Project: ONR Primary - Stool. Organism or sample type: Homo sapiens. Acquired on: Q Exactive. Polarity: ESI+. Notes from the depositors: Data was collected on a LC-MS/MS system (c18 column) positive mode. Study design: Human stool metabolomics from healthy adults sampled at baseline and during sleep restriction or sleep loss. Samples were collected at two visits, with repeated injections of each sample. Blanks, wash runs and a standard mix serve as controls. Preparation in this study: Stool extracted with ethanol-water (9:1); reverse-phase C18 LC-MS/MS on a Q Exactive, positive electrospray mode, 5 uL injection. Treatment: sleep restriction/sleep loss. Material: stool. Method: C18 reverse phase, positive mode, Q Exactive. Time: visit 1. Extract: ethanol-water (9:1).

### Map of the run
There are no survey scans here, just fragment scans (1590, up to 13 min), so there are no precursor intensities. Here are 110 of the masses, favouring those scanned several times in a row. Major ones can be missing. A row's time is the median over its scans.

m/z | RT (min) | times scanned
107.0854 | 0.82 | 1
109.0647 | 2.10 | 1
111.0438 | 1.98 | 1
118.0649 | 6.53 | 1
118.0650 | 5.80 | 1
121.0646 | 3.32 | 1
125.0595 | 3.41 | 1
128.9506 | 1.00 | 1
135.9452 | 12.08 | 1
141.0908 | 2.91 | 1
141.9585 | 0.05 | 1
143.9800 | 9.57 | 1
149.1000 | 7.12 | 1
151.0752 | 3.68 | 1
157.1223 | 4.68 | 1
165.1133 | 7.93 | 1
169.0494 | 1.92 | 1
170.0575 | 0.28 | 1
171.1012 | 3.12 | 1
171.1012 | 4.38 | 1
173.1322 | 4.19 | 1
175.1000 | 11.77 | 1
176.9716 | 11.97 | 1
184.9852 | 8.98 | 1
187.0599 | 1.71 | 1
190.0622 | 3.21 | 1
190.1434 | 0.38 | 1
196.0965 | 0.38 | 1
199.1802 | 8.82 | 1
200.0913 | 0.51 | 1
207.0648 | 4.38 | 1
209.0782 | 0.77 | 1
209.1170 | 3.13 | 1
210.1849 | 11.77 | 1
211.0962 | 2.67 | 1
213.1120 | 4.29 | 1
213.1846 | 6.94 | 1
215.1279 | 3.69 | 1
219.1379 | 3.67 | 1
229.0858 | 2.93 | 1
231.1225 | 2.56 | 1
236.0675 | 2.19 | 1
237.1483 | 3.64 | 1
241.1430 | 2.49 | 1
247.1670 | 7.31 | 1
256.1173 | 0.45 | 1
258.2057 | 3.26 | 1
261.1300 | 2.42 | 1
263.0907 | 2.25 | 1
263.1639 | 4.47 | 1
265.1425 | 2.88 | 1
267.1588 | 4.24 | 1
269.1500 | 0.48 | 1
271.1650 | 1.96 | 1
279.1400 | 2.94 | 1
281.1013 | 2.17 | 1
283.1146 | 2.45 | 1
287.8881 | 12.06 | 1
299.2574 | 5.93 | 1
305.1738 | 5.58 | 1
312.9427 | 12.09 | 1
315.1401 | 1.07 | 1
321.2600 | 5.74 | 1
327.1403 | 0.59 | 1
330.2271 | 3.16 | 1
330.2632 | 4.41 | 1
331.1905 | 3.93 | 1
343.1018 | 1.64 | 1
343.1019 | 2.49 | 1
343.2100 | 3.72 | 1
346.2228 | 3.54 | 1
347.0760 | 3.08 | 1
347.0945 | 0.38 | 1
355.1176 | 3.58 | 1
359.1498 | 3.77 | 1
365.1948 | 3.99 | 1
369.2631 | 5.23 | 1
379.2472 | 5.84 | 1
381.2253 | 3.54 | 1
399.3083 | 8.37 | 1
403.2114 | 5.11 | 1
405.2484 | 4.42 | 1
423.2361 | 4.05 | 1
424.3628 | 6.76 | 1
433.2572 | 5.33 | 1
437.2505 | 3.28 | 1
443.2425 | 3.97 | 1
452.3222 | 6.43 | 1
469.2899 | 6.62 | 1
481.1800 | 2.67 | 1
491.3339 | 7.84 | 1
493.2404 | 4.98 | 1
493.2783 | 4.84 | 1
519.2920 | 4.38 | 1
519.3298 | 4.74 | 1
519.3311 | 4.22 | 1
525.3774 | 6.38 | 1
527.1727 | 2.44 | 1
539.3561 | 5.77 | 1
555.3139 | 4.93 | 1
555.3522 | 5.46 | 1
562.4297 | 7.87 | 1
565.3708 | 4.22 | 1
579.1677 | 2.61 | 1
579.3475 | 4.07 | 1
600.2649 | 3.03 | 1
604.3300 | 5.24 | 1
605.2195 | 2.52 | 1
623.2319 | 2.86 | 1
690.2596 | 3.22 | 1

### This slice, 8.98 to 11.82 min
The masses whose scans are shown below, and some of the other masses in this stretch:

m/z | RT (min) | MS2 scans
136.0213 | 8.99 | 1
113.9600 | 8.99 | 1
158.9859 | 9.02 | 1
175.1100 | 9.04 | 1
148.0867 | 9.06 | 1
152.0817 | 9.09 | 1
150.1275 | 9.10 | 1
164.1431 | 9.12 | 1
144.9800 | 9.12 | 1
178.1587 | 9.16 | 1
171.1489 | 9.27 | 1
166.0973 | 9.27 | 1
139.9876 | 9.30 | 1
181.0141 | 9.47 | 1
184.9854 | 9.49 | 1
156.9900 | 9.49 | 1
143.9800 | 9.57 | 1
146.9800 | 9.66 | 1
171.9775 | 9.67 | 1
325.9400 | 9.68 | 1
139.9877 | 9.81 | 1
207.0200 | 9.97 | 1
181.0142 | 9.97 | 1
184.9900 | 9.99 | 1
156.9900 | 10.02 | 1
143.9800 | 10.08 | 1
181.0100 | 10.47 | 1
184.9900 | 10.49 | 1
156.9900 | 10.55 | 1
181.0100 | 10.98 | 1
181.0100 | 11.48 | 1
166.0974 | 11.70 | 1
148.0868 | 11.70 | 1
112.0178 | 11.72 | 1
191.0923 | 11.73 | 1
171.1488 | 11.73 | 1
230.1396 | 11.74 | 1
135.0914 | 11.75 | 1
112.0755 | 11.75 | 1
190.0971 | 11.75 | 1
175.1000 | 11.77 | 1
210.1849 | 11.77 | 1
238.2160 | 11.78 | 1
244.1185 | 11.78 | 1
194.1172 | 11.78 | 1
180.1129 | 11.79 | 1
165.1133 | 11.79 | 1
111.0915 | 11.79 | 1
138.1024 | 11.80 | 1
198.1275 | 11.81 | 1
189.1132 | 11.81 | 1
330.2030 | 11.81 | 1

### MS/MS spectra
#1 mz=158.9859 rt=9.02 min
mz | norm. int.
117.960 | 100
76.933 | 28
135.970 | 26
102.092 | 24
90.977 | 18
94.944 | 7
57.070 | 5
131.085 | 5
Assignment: Likely inorganic or metal-containing ion. Confidence 0.80.

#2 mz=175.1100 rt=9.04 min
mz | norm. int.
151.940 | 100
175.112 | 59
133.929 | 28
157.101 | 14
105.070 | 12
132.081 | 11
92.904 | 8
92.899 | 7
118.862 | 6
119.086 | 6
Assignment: Low-mass fragments fit 157.101 C12H13+, 119.086 C9H11+, 105.070 C8H9+.

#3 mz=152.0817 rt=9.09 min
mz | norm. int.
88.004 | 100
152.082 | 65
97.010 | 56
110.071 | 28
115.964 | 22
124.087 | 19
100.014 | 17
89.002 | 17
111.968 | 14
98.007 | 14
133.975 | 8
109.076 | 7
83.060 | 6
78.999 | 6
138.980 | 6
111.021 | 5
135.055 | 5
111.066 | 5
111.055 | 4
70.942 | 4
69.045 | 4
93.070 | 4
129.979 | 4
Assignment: Tentative composition C7H10N3O+.

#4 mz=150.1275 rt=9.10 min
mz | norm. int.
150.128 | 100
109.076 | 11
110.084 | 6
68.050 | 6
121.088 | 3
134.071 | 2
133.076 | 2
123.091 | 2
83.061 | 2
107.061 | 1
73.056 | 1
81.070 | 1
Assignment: The ion is C10H16N+.

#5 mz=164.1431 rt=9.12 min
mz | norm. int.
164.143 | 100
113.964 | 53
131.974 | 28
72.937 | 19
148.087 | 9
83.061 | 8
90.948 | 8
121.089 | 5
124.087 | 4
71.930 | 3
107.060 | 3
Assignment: Likely inorganic or metal-containing ion. A better scan would help confirm this. Confidence 0.78.

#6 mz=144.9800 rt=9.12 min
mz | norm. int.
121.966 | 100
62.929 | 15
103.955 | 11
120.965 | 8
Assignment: Likely inorganic or metal-containing ion. A better scan would help confirm this. Confidence 0.78.

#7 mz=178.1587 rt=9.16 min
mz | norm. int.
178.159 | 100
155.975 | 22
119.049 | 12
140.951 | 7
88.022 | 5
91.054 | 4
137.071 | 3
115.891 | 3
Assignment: Tentative composition C12H20N+. A better scan would help confirm this.

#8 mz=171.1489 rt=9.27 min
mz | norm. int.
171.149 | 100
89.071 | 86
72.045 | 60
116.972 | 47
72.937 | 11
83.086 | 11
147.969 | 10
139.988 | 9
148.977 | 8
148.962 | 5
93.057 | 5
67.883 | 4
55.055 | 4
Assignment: Tentatively 3-Cyclohexyl-1,1-dimethylurea, CN(C)C(=O)NC1CCCCC1 (C9H18N2O, [M+H]+). Confidence 0.51.
Peak assignments: 55.055 = C4H7+; 72.045 = C3H6NO+ (C6H13N lost); 83.086 = C6H11+ (C3H8N2O lost); 89.071 = C3H9N2O+ (C6H10 lost); 171.149 = C9H19N2O+ precursor
Candidates for C9H18N2O [M+H]+, with the chance of each: 0.51 3-Cyclohexyl-1,1-dimethylurea, CN(C)C(=O)NC1CCCCC1; 0.49 not listed

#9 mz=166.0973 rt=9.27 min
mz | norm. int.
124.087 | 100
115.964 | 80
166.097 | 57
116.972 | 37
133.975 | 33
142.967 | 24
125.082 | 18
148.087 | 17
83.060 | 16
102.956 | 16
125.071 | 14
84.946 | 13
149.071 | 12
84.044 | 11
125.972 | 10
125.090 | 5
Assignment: The ion is C8H12N3O+. A better scan would help confirm this.

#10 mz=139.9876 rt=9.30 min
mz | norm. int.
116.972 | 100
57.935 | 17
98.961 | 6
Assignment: Likely inorganic or metal-containing ion. Confidence 0.80.

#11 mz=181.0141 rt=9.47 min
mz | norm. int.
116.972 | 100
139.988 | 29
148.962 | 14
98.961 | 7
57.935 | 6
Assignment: Likely inorganic or metal-containing ion. Confidence 0.80.

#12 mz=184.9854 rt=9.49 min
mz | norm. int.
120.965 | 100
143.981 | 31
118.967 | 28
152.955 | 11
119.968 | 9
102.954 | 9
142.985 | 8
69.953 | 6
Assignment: Likely inorganic or metal-containing ion. Confidence 0.80.

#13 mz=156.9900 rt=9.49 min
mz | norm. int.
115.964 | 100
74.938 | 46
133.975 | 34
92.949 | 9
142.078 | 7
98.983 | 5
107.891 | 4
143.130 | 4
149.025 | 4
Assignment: Likely inorganic or metal-containing ion. Confidence 0.80.

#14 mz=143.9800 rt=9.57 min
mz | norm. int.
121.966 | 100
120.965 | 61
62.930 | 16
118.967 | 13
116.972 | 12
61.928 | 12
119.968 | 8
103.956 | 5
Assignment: Likely inorganic or metal-containing ion. Confidence 0.80.

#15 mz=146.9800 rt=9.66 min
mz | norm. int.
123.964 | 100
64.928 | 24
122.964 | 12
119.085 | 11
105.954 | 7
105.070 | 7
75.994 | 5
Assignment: Likely inorganic or metal-containing ion. Confidence 0.80.

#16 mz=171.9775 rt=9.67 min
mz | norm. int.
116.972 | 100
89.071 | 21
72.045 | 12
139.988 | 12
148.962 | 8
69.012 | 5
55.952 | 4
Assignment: Unassigned.

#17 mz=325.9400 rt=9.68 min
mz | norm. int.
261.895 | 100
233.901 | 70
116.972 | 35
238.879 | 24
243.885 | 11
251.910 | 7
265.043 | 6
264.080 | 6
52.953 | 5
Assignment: Likely inorganic or metal-containing ion. Confidence 0.80.

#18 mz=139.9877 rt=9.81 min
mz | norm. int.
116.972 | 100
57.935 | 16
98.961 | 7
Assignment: Likely inorganic or metal-containing ion. Confidence 0.80.

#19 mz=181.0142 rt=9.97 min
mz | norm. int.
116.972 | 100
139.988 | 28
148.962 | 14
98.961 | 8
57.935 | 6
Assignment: Likely inorganic or metal-containing ion. Confidence 0.80.

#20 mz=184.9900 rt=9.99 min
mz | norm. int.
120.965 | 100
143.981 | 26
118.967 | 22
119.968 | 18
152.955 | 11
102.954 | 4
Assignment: Likely inorganic or metal-containing ion. Confidence 0.80.

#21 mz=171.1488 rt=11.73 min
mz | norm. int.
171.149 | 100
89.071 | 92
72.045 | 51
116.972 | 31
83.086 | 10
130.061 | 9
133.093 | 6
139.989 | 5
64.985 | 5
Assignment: Likely formula C9H18N2O ([M+H]+, ion C9H19N2O+). Confidence 0.95.
Peak assignments: 72.045 = C3H6NO+ (C6H13N lost); 83.086 = C6H11+ (C3H8N2O lost); 89.071 = C3H9N2O+ (C6H10 lost); 171.149 = C9H19N2O+ precursor
Candidates for C9H18N2O [M+H]+, with the chance of each: 0.28 3-Cyclohexyl-1,1-dimethylurea, CN(C)C(=O)NC1CCCCC1; 0.72 not listed

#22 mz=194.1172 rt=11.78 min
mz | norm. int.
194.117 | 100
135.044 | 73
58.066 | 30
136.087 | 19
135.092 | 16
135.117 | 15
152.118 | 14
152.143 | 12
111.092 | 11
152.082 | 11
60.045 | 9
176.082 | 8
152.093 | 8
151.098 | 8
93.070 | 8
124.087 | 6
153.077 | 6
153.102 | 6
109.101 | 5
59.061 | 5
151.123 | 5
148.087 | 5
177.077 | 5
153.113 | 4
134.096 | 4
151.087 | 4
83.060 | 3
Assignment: The ion is C11H16NO2+. Confidence 1.00.
Peak assignments: 58.066 = C3H8N+; 60.045 = C2H6NO+; 93.070 = C7H9+; 109.101 = C8H13+ (C3H3NO2 lost); 134.096 = C9H12N+ (C2H4O2 lost); 135.044 = C8H7O2+ (C3H9N lost); 135.117 = C10H15+ (CHNO2 lost); 194.117 = C11H16NO2+ precursor
Candidates for C11H16NO2 [M]+, with the chance of each: 0.38 (4-carboxyphenyl)methyl-trimethylazanium, C[N+](C)(C)Cc1ccc(C(=O)O)cc1; 0.62 not listed

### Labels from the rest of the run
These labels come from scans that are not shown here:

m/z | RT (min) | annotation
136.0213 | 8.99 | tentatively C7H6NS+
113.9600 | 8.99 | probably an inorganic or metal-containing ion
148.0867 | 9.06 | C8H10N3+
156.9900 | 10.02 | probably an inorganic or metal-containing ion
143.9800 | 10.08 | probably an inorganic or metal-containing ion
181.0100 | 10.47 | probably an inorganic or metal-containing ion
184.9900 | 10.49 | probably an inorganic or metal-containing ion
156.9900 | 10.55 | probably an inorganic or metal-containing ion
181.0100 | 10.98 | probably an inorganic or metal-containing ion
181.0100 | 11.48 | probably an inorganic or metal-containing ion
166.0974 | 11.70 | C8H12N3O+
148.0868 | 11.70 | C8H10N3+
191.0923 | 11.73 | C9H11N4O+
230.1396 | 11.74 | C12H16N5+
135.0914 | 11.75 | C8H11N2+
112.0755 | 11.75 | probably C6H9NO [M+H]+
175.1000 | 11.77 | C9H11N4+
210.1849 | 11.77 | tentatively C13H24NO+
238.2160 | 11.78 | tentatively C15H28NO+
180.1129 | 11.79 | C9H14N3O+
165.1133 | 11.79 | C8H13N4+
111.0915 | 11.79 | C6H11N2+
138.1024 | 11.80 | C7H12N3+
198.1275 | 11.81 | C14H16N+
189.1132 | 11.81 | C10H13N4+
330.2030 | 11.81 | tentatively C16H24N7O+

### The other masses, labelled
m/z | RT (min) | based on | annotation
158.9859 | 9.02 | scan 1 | probably an inorganic or metal-containing ion
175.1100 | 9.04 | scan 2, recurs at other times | not assigned (perhaps background, or a peak's tail)
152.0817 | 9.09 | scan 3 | tentatively C7H10N3O+
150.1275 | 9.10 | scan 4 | probably C10H16N+
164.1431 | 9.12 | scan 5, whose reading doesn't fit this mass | not assigned
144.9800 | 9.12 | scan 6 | probably an inorganic or metal-containing ion
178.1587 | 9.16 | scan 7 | tentatively C12H20N+
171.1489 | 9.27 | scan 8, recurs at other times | tentatively 3-Cyclohexyl-1,1-dimethylurea, C9H18N2O [M+H]+ (perhaps background, or a peak's tail)
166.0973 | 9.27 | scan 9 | probably C8H12N3O+
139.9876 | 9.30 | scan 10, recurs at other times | probably an inorganic or metal-containing ion (perhaps background, or a peak's tail)
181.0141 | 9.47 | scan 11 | probably an inorganic or metal-containing ion
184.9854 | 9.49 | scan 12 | probably an inorganic or metal-containing ion
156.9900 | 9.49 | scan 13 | probably an inorganic or metal-containing ion
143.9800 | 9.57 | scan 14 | probably an inorganic or metal-containing ion
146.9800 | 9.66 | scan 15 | probably an inorganic or metal-containing ion
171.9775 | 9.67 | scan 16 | not assigned
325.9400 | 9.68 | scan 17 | probably an inorganic or metal-containing ion
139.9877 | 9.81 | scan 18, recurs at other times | probably an inorganic or metal-containing ion (perhaps background, or a peak's tail)
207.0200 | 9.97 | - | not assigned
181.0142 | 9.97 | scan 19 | probably an inorganic or metal-containing ion
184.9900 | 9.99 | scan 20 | probably an inorganic or metal-containing ion
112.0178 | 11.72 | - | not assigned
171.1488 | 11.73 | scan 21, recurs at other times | probably C9H18N2O [M+H]+ (perhaps background, or a peak's tail)
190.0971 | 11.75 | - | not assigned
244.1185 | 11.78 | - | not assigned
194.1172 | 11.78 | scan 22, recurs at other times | C11H16NO2+ (perhaps background, or a peak's tail)